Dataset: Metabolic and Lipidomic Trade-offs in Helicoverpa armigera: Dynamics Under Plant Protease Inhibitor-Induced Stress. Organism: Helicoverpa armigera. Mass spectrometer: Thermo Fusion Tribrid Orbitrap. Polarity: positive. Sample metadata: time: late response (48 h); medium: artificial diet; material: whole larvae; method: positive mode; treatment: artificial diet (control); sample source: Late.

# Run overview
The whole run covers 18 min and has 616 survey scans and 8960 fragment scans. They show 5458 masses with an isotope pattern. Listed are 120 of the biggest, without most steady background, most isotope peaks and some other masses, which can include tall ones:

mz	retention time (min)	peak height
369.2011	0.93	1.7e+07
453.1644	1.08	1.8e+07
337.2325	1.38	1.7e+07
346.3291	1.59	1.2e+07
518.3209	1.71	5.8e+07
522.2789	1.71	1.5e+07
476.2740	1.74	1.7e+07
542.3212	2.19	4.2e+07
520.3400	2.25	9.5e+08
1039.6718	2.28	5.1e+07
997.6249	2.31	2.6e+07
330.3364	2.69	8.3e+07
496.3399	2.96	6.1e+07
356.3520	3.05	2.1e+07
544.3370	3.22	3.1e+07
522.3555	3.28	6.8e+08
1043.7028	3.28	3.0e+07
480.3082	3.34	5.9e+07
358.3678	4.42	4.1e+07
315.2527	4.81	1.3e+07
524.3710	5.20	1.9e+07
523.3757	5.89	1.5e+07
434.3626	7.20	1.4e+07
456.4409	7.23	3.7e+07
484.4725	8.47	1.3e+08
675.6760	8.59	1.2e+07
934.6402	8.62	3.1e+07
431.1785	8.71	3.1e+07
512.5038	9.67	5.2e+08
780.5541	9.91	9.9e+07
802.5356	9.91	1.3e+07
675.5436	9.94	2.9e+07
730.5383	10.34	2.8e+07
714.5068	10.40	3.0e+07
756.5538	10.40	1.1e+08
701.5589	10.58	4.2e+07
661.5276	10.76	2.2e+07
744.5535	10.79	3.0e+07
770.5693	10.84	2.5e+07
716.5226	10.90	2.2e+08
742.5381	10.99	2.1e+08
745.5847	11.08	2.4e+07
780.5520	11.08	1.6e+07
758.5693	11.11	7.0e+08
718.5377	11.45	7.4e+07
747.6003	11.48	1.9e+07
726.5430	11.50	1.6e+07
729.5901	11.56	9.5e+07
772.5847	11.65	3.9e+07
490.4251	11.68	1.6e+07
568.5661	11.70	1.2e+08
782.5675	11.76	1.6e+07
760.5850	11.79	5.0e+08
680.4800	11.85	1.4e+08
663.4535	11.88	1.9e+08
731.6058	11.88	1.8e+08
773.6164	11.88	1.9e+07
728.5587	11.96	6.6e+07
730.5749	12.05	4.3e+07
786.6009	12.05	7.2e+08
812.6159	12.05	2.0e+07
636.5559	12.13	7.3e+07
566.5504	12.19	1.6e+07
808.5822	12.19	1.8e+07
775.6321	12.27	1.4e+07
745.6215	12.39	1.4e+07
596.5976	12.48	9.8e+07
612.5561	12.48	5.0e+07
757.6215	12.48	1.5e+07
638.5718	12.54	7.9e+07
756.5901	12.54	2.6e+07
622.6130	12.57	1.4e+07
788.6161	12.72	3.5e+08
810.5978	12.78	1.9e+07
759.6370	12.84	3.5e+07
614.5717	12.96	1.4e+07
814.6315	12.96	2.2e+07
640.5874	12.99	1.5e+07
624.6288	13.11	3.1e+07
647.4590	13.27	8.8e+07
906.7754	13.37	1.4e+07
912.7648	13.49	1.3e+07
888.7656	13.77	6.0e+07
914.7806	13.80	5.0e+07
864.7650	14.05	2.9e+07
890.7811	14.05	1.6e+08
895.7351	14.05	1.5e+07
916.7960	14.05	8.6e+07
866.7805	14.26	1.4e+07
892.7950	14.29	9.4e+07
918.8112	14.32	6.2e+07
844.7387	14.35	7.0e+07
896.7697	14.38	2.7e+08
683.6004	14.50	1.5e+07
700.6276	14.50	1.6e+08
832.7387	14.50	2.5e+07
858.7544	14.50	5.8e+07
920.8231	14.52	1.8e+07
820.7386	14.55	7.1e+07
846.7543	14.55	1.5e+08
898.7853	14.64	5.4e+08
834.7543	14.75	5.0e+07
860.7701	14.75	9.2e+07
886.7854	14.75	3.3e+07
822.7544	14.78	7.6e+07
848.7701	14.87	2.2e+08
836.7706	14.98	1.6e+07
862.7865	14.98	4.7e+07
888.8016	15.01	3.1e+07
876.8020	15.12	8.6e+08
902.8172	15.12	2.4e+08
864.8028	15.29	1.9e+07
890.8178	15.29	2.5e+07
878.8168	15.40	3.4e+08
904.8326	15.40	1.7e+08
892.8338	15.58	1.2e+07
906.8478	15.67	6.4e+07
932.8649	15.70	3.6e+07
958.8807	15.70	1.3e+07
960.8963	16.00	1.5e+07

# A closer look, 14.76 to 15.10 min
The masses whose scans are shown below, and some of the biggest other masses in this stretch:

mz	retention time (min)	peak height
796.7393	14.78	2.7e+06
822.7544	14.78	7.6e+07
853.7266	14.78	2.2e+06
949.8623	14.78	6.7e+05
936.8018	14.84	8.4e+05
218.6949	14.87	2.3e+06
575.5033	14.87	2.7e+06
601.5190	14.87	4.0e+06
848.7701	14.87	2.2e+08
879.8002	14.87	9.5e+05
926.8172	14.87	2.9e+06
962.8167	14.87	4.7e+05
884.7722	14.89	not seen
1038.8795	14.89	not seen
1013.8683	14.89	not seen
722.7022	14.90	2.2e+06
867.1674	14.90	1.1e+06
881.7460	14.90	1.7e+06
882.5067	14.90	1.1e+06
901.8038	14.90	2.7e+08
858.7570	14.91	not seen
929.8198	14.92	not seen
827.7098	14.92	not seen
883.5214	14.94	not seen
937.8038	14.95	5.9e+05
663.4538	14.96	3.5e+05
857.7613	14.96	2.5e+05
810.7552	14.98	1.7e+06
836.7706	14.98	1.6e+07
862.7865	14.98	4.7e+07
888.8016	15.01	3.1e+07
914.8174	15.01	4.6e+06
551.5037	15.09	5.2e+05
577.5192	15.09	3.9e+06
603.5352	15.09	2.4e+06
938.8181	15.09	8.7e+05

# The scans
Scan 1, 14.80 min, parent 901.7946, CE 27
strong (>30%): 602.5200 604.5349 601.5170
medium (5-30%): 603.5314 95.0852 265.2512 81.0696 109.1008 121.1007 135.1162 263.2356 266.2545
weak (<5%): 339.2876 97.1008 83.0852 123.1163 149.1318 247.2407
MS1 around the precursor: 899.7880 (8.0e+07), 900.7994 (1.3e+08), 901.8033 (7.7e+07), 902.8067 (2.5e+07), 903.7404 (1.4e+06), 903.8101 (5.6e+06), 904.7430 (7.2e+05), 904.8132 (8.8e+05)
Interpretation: Formula C56H101NO6 ([M+NH4]+), rings plus double bonds: 7. No structure assigned.
Fragment ions:
  603.5314: C39H71O4+
  601.5170: C39H69O4+
  339.2876: C21H39O3+
  265.2512: C18H33O+
  263.2356: C18H31O+
  149.1318: C11H17+
  135.1162: C10H15+
  123.1163: C9H15+
  121.1007: C9H13+
  109.1008: C8H13+
  97.1008: C7H13+
  95.0852: C7H11+
  83.0852: C6H11+
  81.0696: C6H9+

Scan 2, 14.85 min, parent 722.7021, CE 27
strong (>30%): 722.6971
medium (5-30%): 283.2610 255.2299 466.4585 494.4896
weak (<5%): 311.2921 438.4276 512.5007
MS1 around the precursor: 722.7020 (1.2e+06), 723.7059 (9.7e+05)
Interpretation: Best ion formula, uncertain: C46H92NO4+. (p = 0.53).
Fragment ions:
  722.6971: precursor
  494.4896: C32H64NO2+
  466.4585: C30H60NO2+
  438.4276: C28H56NO2+
  311.2921: C20H39O2+
  283.2610: C18H35O2+
  255.2299: C16H31O2+

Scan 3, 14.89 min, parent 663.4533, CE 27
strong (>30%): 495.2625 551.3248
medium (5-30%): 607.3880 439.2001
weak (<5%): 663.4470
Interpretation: [M+H]+ of Tris(2,4-di-tert-butylphenyl)phosphate (C42H63O4P); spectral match. CC(C)(C)c1ccc(OP(=O)(Oc2ccc(C(C)(C)C)cc2C(C)(C)C)Oc2ccc(C(C)(C)C)cc2C(C)(C)C)c(C(C)(C)C)c1. Class: Organic phosphoric acids and derivatives.
Fragment ions:
  663.4470: precursor
  607.3880: C38H56O4P+ (C4H8 lost)
  551.3248: C34H48O4P+
  495.2625: C30H40O4P+
  439.2001: C26H32O4P+

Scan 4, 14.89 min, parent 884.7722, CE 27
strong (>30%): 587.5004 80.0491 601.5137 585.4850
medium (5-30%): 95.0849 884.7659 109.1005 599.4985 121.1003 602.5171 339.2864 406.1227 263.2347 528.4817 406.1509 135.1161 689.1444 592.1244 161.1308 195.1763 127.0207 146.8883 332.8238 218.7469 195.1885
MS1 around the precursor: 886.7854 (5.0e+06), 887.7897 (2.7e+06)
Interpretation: Composition C56H102NO6+; not identified further. (p = 1.00). Likely class: Glycerolipids.
Fragment ions:
  884.7659: precursor
  601.5137: C39H69O4+
  599.4985: C39H67O4+
  587.5004: C38H67O4+
  585.4850: C38H65O4+
  339.2864: C21H39O3+
  263.2347: C18H31O+
  161.1308: C12H17+
  135.1161: C10H15+
  121.1003: C9H13+
  109.1005: C8H13+
  95.0849: C7H11+

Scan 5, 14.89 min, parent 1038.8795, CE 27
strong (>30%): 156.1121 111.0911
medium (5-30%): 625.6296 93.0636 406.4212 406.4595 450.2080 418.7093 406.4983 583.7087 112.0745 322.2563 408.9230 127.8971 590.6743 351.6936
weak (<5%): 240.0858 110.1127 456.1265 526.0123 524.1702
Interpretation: Low-mass fragments fit 156.1121 C7H14N3O+, 111.0911 C6H11N2+.

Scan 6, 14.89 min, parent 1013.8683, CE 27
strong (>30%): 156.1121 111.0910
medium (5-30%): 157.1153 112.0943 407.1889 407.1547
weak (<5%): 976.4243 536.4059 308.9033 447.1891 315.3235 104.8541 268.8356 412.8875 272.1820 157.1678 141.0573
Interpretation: Low-mass fragments fit 156.1121 C7H14N3O+, 111.0910 C6H11N2+.

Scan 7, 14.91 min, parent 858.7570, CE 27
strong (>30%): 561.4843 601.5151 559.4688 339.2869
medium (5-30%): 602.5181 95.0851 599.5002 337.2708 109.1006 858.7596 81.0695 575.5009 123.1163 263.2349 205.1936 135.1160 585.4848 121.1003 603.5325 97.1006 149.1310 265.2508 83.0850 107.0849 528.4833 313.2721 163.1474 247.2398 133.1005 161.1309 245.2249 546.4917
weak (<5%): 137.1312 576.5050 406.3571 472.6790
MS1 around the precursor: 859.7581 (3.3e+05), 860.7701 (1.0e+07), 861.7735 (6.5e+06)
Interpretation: Level 3: TG 51:4 | C54H96O6 | [M+NH4]+. Only the total of carbons and double bonds is known.
Fragment ions:
  858.7596: precursor
  603.5325: C39H71O4+
  601.5151: C39H69O4+
  599.5002: C39H67O4+
  585.4848: C38H65O4+
  575.5009: C37H67O4+
  561.4843: C36H65O4+
  559.4688: C36H63O4+
  339.2869: C21H39O3+
  337.2708: C21H37O3+
  313.2721: C19H37O3+
  265.2508: C18H33O+
  263.2349: C18H31O+
  247.2398: C18H31+
  245.2249: C18H29+
  205.1936: C15H25+
  163.1474: C12H19+
  161.1309: C12H17+
  149.1310: C11H17+
  137.1312: C10H17+
  135.1160: C10H15+
  133.1005: C10H13+
  123.1163: C9H15+
  121.1003: C9H13+
  109.1006: C8H13+
  107.0849: C8H11+
  97.1006: C7H13+
  95.0851: C7H11+
  83.0850: C6H11+
  81.0695: C6H9+

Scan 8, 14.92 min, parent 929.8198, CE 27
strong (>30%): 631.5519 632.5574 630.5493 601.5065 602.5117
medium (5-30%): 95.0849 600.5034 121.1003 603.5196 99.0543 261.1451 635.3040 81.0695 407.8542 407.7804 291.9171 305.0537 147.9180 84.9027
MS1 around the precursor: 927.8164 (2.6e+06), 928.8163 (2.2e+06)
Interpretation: Low-mass fragments fit 121.1003 C9H13+, 99.0543 C4H7N2O+, 95.0849 C7H11+, 81.0695 C6H9+.

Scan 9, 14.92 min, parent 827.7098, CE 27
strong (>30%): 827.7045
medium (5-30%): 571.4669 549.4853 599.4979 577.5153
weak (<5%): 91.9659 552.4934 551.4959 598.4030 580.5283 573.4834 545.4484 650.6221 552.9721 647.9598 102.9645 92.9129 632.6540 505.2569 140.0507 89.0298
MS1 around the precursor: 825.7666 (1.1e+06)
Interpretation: Best ion formula, uncertain: C51H96NaO6+.
Fragment ions:
  827.7045: precursor
  599.4979: C37H68NaO4+
  571.4669: C35H64NaO4+
  551.4959: C33H68NaO4+
  549.4853: C35H65O4+
  545.4484: C33H62NaO4+

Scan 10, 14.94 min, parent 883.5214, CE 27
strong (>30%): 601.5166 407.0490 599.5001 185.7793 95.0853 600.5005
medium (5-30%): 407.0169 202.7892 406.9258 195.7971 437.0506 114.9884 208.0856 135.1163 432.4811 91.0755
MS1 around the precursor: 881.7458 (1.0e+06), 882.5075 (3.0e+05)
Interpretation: Low-mass fragments fit 135.1163 C10H15+, 95.0853 C7H11+, 91.0755 C4H11O2+.

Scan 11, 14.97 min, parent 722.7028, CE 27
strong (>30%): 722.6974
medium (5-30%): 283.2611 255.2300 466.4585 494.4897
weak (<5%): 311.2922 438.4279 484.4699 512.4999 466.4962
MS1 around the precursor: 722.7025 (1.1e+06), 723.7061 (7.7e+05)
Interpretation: Best ion formula, uncertain: C46H92NO4+. (p = 0.53).
Fragment ions:
  722.6974: precursor
  494.4897: C32H64NO2+
  466.4585: C30H60NO2+
  438.4279: C28H56NO2+
  311.2922: C20H39O2+
  283.2611: C18H35O2+
  255.2300: C16H31O2+

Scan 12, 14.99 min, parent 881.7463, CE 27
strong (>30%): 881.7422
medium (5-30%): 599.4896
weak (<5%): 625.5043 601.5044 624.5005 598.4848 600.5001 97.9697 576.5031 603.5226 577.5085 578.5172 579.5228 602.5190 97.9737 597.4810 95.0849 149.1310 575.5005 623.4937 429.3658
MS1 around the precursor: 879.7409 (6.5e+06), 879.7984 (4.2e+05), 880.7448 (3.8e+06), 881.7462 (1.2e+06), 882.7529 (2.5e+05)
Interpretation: Composition C55H100NaO6+; not identified further. The selected precursor is its M+2 isotope peak.

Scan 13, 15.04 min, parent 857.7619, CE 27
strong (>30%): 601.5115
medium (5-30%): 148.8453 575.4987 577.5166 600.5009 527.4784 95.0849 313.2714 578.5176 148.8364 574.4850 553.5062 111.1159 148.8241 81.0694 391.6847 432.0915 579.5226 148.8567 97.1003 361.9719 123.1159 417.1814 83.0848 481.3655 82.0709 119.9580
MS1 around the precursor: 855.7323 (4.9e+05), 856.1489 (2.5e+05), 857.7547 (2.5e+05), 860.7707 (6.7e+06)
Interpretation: Best ion formula, uncertain: C55H101O6+.

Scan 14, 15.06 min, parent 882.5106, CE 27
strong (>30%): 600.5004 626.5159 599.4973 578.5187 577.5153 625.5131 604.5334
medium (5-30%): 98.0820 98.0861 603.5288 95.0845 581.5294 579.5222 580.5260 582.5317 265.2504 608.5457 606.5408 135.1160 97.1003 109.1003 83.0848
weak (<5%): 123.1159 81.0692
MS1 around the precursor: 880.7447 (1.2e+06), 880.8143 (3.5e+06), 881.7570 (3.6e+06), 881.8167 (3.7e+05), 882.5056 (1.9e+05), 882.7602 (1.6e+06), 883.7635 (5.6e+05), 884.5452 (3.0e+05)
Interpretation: Low-mass fragments fit 135.1160 C10H15+, 109.1003 C8H13+, 97.1003 C7H13+, 95.0845 C7H11+, 83.0848 C6H11+. The spectrum may be mixed.

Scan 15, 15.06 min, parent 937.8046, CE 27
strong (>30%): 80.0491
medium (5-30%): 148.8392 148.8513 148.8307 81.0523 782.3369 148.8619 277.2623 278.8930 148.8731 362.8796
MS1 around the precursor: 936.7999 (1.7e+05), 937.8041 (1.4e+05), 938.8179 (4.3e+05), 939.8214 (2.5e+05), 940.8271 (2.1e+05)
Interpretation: Best ion formula, uncertain: C60H106NO6+. The selected precursor is its M+1 isotope peak. (p = 0.82)

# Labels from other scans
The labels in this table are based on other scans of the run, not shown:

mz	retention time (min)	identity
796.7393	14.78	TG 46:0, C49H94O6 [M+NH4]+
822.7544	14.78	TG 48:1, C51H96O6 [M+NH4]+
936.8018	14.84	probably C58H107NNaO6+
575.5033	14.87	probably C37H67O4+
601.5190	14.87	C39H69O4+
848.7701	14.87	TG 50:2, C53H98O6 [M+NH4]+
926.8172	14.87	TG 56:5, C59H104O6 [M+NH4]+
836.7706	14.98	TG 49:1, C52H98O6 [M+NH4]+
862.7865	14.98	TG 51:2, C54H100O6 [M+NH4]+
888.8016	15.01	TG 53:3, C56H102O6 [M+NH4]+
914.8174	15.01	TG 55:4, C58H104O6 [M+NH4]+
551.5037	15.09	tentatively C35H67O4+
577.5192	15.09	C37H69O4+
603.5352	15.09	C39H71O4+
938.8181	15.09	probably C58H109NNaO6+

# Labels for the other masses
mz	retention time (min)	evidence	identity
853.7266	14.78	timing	probably [M+Na]+ of the molecule that gives 848.7701 (TG 50:2)
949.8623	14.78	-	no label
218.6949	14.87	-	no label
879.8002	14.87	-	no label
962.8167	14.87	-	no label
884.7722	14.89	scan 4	C56H102NO6+ (not in the survey scan, so doubtful)
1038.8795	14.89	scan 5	no label
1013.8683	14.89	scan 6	no label
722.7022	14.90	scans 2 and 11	tentatively C46H92NO4+
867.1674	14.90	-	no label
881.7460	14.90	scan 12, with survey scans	probably an isotope peak of 879.7404
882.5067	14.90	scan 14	no label
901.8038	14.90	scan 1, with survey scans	probably an isotope peak of 900.8008, and not the ion that its scan alone suggests
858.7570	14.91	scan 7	TG 51:4, C54H96O6 [M+NH4]+ (not in the survey scan, so doubtful)
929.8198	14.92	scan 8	no label
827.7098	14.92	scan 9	tentatively C51H96NaO6+ (not in the survey scan, so doubtful)
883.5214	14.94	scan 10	no label
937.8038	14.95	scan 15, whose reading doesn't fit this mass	no label
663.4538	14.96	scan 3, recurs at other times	putatively Tris(2,4-di-tert-butylphenyl)phosphate, C42H63O4P [M+H]+, usually a lab contaminant (perhaps background, or a peak's tail)
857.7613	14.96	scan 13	tentatively C55H101O6+
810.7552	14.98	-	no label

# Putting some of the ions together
- At 14.87 min, 2 masses probably come from one molecule, TG 50:2 (C53H98O6): 848.7701 [M+NH4]+ and 853.7266 [M+Na]+.